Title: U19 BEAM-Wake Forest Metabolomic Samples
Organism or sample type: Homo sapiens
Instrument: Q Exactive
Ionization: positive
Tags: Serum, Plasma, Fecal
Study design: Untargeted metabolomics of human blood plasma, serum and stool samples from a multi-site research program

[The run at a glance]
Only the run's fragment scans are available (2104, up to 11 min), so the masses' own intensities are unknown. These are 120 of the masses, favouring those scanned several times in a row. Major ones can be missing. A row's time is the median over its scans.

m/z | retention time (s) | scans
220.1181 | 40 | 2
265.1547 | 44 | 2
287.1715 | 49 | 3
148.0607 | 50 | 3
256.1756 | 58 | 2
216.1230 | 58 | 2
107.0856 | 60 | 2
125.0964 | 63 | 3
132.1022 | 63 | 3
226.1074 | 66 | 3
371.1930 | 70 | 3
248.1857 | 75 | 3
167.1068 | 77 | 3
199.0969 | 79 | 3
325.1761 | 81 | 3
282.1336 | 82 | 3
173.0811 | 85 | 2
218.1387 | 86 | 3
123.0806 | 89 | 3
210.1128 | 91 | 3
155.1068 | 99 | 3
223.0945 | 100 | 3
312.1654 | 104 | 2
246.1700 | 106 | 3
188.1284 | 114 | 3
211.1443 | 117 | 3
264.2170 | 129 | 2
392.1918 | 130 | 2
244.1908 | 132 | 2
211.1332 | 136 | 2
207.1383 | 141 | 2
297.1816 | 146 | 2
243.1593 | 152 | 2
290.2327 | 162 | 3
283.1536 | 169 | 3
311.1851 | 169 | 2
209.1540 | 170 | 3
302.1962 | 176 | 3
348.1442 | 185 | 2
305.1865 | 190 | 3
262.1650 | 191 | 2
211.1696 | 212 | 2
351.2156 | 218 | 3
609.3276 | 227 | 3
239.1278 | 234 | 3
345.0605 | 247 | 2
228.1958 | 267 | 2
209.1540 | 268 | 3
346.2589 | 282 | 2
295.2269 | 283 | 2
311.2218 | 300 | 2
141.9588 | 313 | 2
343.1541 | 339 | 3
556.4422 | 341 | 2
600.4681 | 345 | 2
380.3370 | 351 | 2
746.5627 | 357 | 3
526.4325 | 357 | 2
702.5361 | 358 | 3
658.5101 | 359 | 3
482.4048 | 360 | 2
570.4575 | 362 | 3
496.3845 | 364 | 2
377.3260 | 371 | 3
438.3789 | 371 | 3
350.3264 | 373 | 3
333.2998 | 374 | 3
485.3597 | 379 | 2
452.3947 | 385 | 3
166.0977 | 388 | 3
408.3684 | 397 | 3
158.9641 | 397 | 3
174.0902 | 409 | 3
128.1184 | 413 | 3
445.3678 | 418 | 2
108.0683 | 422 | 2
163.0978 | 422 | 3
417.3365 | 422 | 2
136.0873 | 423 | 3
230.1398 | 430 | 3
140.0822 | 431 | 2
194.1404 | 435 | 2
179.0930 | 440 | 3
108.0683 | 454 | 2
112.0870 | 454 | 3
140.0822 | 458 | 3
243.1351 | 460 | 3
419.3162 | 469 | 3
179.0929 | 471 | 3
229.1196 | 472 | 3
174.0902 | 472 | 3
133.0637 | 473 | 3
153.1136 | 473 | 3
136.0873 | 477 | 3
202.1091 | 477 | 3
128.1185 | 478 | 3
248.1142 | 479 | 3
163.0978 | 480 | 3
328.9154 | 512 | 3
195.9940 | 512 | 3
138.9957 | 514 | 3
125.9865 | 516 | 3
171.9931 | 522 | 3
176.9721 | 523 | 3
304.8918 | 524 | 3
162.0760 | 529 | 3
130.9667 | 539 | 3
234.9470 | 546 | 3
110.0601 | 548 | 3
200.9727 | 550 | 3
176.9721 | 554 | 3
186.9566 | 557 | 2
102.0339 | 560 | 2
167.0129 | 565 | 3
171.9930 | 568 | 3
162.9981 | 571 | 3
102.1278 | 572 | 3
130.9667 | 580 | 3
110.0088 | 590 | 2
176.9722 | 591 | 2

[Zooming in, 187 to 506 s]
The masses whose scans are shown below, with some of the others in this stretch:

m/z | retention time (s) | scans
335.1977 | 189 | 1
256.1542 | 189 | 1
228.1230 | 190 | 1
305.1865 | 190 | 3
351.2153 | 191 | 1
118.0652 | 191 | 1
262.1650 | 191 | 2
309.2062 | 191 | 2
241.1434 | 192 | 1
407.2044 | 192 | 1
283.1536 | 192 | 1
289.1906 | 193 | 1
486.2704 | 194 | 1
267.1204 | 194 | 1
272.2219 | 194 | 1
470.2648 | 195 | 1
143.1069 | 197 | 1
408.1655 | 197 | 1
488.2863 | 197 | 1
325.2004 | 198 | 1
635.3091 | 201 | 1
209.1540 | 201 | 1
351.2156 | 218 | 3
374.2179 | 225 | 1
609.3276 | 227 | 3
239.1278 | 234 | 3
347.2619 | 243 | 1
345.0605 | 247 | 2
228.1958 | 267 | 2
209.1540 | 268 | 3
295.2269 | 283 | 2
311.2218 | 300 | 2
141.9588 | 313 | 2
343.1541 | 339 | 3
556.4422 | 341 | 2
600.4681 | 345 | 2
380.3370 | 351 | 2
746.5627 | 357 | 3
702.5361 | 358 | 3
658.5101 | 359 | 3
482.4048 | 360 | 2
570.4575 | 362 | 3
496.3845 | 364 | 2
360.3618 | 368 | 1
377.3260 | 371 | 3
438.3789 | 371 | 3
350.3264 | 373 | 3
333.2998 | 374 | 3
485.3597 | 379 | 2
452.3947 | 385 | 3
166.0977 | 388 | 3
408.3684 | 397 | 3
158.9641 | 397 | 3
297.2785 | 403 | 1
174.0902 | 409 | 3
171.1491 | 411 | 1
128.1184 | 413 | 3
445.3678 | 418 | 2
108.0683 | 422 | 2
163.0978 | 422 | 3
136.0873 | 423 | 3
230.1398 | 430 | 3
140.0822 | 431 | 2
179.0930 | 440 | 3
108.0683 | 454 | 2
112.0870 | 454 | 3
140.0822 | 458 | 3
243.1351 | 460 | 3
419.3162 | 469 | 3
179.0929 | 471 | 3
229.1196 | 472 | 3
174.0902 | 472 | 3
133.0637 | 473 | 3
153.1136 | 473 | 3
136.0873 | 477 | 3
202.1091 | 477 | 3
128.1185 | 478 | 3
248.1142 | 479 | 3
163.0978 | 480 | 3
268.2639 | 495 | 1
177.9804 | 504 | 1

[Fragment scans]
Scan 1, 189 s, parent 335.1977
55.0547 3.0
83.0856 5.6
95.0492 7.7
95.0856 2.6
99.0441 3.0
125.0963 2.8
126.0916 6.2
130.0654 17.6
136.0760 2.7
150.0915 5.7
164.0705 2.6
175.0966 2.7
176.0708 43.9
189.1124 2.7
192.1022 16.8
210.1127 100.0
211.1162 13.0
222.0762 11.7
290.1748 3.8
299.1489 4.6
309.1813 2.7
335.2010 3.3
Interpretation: Tentative composition C18H27N2O4+.

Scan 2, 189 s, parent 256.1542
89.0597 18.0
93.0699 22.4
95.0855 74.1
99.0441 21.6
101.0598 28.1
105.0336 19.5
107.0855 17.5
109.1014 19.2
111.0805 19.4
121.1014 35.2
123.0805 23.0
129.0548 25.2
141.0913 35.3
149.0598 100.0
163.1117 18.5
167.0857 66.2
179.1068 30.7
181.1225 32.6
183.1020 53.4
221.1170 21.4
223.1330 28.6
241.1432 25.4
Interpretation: Neutral losses: H2O + NH3 to 221.1170, C2H5NO2 to 181.1225. Assigned ions: 183.1020 C10H15O3+, 167.0857 C13H11+, 141.0913 C8H13O2+, 95.0855 C7H11+. C13H22NO4+; most likely C13H18O4 as [M+NH4]+. No structure assigned. Class: Benzene and substituted derivatives.
Structure candidates for C13H18O4 [M+NH4]+, most likely first: 22% 2-(2-ethoxyethoxy)ethyl benzoate, CCOCCOCCOC(=O)c1ccccc1; 78% something else

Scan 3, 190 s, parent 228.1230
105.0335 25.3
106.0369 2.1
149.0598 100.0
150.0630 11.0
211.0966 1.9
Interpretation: Likely 2-(2-Hydroxyethoxy)ethyl benzoate, O=C(OCCOCCO)c1ccccc1 (C11H14O4, [M+NH4]+). Class: Benzene and substituted derivatives.
Structure candidates for C11H14O4 [M+NH4]+, most likely first: 82% 2-(2-Hydroxyethoxy)ethyl benzoate, O=C(OCCOCCO)c1ccccc1; 18% something else

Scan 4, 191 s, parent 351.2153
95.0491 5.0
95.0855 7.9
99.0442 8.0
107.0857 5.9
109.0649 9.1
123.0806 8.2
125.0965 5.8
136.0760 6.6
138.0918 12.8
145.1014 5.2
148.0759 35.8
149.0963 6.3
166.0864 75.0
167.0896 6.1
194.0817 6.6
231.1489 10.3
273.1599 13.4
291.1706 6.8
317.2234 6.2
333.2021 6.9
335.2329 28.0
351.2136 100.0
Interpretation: Small ions: 138.0918 C8H12NO+, 123.0806 C8H11O+, 109.0649 C7H9O+, 99.0442 C5H7O2+, 95.0855 C7H11+.

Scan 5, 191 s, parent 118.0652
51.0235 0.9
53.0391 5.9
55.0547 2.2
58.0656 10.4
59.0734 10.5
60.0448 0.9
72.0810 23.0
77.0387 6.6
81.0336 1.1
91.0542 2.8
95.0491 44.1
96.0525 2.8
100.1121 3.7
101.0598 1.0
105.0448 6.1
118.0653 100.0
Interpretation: The ion is C8H8N+.

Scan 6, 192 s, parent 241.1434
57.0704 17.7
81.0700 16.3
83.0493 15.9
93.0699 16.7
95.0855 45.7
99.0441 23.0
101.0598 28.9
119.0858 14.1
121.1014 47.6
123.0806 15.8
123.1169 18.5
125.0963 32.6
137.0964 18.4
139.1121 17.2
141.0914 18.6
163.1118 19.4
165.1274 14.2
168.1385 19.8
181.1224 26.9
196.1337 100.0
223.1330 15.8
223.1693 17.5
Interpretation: Neutral losses: H2O to 223.1330, C2H4O2 to 181.1224, C6H10O4 to 95.0855. Assigned product ions: 125.0963 C8H13O+, 121.1014 C9H13+, 101.0598 C5H9O2+, 95.0855 C7H11+. Tentative composition C13H21O4+.
Structure candidates for C13H20O4 [M+H]+, most likely first: 4% bis(prop-2-enyl) heptanedioate, C=CCOC(=O)CCCCCC(=O)OCC=C; 3% C#CCOC(=O)CCCCCCCCC(=O)O (in silico); 3% 9-acetyloxynona-2,7-dienyl acetate, CC(=O)OCC=CCCCC=CCOC(C)=O; 90% something else

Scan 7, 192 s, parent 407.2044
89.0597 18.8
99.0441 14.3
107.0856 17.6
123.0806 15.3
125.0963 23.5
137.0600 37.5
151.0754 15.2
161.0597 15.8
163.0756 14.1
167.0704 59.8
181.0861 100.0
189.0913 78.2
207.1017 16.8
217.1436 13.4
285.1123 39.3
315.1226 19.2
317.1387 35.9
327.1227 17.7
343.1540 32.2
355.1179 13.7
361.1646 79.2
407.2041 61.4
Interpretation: Tentative composition C20H32NaO7+. This ion alone may not settle the call.

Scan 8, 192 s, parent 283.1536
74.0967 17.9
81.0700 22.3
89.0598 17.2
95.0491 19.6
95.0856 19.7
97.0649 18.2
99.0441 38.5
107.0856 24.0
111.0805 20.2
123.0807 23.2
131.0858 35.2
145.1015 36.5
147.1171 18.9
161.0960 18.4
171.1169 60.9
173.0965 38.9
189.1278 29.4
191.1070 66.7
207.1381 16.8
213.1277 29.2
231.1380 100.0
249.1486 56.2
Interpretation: Tentative composition C15H23O5+. A better scan would help confirm this.
Structure candidates for C15H22O5 [M+H]+, most likely first: 10% artemisinin, CC1CCC2C(C)C(=O)OC3OC4(C)CCC1C32OO4; 5% CC1CCC2CC(=O)OC3(C)OC4(C)CCC1C23OO4; 3% CC1COC2OC3(C)CCC4C(C)C(=O)CC1C24OO3; 82% something else

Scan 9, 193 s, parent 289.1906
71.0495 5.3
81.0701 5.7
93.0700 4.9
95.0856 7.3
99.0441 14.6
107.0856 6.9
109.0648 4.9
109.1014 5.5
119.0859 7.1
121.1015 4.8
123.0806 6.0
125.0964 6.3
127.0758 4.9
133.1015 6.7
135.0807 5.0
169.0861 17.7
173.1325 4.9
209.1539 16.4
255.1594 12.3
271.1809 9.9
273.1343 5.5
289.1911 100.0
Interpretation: Neutral losses: H2O to 271.1809. Small ions: 133.1015 C10H13+, 119.0859 C9H11+, 107.0856 C8H11+, 99.0441 C5H7O2+, 95.0856 C7H11+.

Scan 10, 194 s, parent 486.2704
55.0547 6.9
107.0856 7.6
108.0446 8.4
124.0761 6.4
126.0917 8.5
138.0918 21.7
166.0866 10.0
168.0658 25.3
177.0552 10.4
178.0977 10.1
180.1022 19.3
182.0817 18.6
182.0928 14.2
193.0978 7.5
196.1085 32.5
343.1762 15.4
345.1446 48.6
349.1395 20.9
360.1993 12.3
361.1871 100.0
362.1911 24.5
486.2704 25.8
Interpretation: Small ions: 168.0658 C8H10NO3+, 166.0866 C9H12NO2+, 138.0918 C8H12NO+, 126.0917 C7H12NO+, 108.0446 C6H6NO+.

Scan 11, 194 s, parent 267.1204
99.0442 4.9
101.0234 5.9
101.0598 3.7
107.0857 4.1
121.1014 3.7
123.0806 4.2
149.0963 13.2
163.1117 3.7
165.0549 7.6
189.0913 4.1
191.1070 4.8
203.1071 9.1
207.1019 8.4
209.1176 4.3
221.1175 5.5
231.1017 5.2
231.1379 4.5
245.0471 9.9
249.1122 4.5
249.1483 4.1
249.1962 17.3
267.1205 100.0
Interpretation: C12H20NaO5+; most likely C12H20O5 as [M+Na]+. No structure assigned. A better scan would help confirm this.

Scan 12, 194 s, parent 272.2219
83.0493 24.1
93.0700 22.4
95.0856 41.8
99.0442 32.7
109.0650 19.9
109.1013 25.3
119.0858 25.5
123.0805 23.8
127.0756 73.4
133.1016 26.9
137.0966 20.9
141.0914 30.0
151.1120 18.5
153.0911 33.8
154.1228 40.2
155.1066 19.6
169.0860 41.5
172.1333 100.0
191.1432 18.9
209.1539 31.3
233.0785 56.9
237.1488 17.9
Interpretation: The ion is C15H30NO3+. A better scan would help confirm this.

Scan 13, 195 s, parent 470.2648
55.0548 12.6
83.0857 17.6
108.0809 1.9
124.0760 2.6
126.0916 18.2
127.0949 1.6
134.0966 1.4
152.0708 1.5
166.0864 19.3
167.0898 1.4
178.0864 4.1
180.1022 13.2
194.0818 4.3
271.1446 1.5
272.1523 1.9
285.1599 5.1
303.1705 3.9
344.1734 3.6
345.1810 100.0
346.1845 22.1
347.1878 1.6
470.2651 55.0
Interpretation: Tentative composition C26H36N3O5+. May be an in-source fragment.

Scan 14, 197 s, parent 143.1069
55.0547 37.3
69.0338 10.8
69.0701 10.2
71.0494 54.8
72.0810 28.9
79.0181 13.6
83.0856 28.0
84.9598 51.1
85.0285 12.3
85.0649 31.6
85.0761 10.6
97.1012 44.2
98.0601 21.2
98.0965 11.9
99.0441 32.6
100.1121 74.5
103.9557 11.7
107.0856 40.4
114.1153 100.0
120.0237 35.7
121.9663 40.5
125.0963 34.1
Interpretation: Neutral losses: H2O to 125.0963, 2 H2O to 107.0856, CH2O2 to 97.1012, C2H4O2 to 83.0856. Assigned product ions: 125.0963 C8H13O+, 107.0856 C8H11+, 99.0441 C5H7O2+, 97.1012 C7H13+, 71.0494 C4H7O+, 55.0547 C4H7+. Tentative composition C8H15O2+. Much of the strong signal is not assigned to this ion.

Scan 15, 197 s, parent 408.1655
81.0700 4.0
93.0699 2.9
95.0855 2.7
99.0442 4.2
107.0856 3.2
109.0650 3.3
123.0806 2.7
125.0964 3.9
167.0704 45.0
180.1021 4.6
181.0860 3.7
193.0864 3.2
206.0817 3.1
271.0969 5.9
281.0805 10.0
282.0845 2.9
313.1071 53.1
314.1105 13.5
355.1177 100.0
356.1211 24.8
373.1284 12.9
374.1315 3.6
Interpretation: Neutral losses: H2O + NH3 to 373.1284. [M+NH4]+ of C20H22O8; best candidate, uncertain: COc1cc(CCC(=O)O)cc(-c2cc(CCC(=O)O)cc(OC)c2O)c1O.
Structure candidates for C20H22O8 [M+NH4]+, most likely first: 60% COc1cc(CCC(=O)O)cc(-c2cc(CCC(=O)O)cc(OC)c2O)c1O; 40% something else

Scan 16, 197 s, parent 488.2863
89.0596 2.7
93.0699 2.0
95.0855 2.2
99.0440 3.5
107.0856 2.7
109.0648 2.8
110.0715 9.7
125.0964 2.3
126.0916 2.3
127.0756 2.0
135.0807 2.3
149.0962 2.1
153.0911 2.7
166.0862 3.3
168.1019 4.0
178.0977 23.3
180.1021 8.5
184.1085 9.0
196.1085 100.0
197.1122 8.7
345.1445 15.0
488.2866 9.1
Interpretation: Small ions: 110.0715 C5H8N3+. Tentative formulas, best first: C25H38N5O5+ 0.11.

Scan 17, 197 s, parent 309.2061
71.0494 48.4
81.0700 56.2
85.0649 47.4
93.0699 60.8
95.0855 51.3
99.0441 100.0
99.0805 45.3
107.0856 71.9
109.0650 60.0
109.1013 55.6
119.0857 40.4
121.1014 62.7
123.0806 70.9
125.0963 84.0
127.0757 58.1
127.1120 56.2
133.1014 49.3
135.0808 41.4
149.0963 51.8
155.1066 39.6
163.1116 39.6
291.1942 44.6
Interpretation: Small ions: 125.0963 C8H13O+, 123.0806 C8H11O+, 121.1014 C9H13+, 107.0856 C8H11+, 99.0441 C5H7O2+.

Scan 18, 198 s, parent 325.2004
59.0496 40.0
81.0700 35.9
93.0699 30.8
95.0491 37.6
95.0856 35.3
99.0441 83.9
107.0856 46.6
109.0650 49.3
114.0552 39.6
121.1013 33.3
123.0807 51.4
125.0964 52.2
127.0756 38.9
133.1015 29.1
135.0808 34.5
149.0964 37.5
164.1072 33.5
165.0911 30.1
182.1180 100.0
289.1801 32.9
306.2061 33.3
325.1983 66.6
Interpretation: Neutral losses: 2 H2O to 289.1801. Small ions: 125.0964 C8H13O+, 123.0807 C8H11O+, 109.0650 C7H9O+, 107.0856 C8H11+, 99.0441 C5H7O2+.

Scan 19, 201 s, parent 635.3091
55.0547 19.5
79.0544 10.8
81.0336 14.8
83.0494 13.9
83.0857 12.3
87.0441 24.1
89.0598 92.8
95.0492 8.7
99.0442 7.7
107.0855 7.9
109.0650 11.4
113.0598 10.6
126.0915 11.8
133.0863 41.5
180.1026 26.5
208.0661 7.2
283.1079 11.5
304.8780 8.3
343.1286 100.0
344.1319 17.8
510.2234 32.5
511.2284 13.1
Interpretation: Tentative composition C34H43N4O8+.

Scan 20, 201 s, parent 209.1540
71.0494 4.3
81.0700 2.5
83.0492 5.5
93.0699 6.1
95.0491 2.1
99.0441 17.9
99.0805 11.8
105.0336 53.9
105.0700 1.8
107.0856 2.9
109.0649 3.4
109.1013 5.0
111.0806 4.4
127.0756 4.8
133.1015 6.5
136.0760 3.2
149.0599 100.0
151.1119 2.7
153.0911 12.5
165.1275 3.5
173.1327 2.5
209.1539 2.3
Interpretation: Neutral losses: C4H8 to 153.0911. C13H21O2+; most likely C13H20O2 as [M+H]+. No structure assigned. Much of the strong signal is not assigned to this ion.

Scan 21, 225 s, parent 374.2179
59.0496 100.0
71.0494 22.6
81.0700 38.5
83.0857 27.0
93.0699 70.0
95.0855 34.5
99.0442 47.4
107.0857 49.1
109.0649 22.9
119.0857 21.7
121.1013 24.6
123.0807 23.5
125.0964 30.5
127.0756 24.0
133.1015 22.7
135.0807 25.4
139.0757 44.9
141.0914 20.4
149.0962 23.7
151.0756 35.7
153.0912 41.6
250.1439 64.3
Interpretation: Tentative formulas, best first: C18H32NO7+ 0.84. Under C18H32NO7+: assigned ions: 93.0699 C7H9+, 59.0496 C3H7O+.

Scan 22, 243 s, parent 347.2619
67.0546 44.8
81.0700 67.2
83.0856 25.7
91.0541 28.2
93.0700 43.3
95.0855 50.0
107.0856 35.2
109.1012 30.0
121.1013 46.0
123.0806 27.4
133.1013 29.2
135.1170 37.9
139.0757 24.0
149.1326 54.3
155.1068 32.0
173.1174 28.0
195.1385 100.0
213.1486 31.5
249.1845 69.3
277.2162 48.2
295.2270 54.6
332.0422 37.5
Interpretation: Small ions: 121.1013 C9H13+, 95.0855 C7H11+, 93.0700 C7H9+, 81.0700 C6H9+, 67.0546 C5H7+.

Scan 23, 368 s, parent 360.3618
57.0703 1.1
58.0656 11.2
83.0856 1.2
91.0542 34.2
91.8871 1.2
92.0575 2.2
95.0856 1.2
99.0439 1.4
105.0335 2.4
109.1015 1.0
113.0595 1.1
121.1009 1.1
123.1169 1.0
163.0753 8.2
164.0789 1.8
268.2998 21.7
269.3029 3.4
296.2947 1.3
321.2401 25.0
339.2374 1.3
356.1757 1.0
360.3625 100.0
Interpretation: Fragment formulas: 268.2998 C18H38N+, 91.0542 C7H7+, 58.0656 C3H8N+. Likely Cetalkonium, CCCCCCCCCCCCCCCC[N+](C)(C)Cc1ccccc1 or a close isomer (C25H46N, [M]+). Class: Benzene and substituted derivatives.

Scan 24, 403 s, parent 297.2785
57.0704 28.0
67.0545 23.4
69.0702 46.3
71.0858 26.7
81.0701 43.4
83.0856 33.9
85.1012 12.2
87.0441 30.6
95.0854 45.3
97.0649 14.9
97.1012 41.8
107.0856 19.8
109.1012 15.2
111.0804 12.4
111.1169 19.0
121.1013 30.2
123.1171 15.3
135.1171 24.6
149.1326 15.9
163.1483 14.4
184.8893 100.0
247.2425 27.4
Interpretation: The ion is C19H37O2+. Class: Fatty Acyls.

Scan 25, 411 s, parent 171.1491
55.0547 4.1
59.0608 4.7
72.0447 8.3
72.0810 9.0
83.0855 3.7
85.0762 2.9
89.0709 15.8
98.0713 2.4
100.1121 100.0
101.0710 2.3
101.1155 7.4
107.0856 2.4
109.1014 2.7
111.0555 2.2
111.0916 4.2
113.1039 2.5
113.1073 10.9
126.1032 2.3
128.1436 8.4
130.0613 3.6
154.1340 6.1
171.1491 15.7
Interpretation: C9H19N2O+; most likely C9H18N2O as [M+H]+. No structure assigned.
Structure candidates for C9H18N2O [M+H]+, most likely first: 4% 3-amino-N-cyclohexylpropanamide, NCCC(=O)NC1CCCCC1; 4% 1-Cyclohexyl-3-ethylurea, CCNC(=O)NC1CCCCC1; 3% 2-amino-N-cyclohexylpropanamide, CC(N)C(=O)NC1CCCCC1; 89% something else

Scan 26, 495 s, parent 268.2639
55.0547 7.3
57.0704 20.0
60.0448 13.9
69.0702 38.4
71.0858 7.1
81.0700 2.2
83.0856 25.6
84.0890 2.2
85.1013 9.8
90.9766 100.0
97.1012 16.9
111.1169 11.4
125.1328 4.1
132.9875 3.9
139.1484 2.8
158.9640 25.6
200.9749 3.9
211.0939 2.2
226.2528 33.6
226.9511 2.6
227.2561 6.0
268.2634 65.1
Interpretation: Neutral losses: C2H2O to 226.2528. Tentative composition C17H34NO+.
Structure candidates for C17H33NO [M+H]+, most likely first: 37% N-[(E)-pentadec-2-enyl]acetamide, CCCCCCCCCCCCC=CCNC(C)=O; 63% something else

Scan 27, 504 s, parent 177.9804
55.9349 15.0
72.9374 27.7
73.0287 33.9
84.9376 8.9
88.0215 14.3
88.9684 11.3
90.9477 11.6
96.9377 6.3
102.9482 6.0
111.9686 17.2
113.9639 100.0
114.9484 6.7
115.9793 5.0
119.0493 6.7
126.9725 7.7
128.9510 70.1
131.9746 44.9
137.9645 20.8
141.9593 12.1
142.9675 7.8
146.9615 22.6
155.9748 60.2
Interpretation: Reads as inorganic or metal-containing ion.

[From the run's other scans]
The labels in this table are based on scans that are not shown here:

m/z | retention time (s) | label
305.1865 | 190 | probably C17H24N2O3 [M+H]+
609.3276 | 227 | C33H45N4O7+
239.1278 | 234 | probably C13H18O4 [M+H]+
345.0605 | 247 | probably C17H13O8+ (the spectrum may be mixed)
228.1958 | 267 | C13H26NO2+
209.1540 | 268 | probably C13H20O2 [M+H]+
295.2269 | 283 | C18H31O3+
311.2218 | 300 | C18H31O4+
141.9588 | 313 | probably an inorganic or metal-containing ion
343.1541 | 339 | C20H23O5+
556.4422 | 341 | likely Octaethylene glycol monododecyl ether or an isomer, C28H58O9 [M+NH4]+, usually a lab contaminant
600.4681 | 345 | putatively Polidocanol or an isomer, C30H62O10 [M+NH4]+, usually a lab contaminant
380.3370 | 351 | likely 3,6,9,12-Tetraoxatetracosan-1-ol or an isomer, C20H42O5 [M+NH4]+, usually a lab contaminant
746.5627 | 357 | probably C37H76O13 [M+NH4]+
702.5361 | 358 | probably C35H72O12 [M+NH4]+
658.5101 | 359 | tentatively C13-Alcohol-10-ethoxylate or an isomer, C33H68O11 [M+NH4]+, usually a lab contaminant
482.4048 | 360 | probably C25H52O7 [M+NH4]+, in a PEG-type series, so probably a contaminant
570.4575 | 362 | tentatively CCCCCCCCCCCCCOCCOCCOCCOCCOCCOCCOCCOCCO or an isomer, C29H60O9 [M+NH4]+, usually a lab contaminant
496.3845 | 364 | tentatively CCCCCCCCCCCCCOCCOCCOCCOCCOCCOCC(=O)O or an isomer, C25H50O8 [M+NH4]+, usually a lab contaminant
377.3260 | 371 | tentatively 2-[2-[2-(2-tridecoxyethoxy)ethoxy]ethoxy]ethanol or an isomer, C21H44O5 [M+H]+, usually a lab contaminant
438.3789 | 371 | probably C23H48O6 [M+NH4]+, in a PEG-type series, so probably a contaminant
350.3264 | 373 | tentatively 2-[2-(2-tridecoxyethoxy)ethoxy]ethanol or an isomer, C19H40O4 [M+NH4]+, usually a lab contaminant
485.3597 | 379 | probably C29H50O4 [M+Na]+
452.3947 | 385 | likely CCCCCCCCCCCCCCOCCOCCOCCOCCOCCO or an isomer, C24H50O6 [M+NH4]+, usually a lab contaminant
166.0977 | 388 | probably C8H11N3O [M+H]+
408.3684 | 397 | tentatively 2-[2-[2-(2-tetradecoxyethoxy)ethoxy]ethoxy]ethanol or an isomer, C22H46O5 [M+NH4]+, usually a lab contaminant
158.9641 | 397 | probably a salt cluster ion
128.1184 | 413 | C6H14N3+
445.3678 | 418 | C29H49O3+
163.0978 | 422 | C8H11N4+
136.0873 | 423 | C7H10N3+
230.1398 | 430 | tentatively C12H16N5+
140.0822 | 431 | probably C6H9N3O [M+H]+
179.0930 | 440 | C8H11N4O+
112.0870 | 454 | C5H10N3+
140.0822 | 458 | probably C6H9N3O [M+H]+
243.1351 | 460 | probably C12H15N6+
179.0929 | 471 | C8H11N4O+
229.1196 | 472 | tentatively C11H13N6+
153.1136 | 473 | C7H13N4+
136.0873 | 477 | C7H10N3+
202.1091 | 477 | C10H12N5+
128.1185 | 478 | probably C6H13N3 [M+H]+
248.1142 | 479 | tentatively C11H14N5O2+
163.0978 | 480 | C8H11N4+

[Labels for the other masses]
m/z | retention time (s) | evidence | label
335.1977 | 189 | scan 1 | tentatively C18H27N2O4+
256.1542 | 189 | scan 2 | probably C13H18O4 [M+NH4]+
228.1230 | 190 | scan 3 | likely 2-(2-Hydroxyethoxy)ethyl benzoate, C11H14O4 [M+NH4]+, usually a lab contaminant
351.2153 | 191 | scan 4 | no label
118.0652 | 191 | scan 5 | probably C8H8N+
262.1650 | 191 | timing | probably [M+NH4]+ of the molecule that gives 267.1204 (C12H20O5)
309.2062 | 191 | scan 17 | no label
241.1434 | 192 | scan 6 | tentatively C13H21O4+
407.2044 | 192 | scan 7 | tentatively C20H32NaO7+
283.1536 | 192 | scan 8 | tentatively C15H23O5+
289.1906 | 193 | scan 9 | no label
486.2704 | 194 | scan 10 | no label
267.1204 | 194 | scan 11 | probably C12H20O5 [M+Na]+
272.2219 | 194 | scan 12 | probably C15H30NO3+
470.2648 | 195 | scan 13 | tentatively C26H36N3O5+
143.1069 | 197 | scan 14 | tentatively C8H15O2+ (the spectrum may be mixed)
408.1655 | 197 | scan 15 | tentatively COc1cc(CCC(=O)O)cc(-c2cc(CCC(=O)O)cc(OC)c2O)c1O, C20H22O8 [M+NH4]+
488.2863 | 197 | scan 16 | no label
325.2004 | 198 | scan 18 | no label
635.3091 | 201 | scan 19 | tentatively C34H43N4O8+
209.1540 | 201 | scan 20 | probably C13H20O2 [M+H]+ (the spectrum may be mixed)
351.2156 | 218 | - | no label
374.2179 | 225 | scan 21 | no label
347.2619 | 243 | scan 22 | no label
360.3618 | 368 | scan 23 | likely Cetalkonium or an isomer, C25H46N [M]+, usually a lab contaminant
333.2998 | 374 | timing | probably [M+H]+ of the molecule that gives 350.3264 (tentatively 2-[2-(2-tridecoxyethoxy)ethoxy]ethanol or an isomer), usually a lab contaminant
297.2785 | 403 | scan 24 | C19H37O2+
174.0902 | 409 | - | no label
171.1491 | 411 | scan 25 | probably C9H18N2O [M+H]+
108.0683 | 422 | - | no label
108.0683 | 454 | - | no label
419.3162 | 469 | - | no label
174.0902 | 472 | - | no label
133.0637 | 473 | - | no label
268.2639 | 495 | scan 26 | tentatively C17H34NO+
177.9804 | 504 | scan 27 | probably an inorganic or metal-containing ion

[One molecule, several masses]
- At 194 s, 2 masses probably come from one molecule, C12H20O5: 267.1204 [M+Na]+ and 262.1650 [M+NH4]+.
- At 373 s, 2 masses probably come from one molecule, tentatively 2-[2-(2-tridecoxyethoxy)ethoxy]ethanol or an isomer (C19H40O4), usually a lab contaminant: 350.3264 [M+NH4]+ and 333.2998 [M+H]+.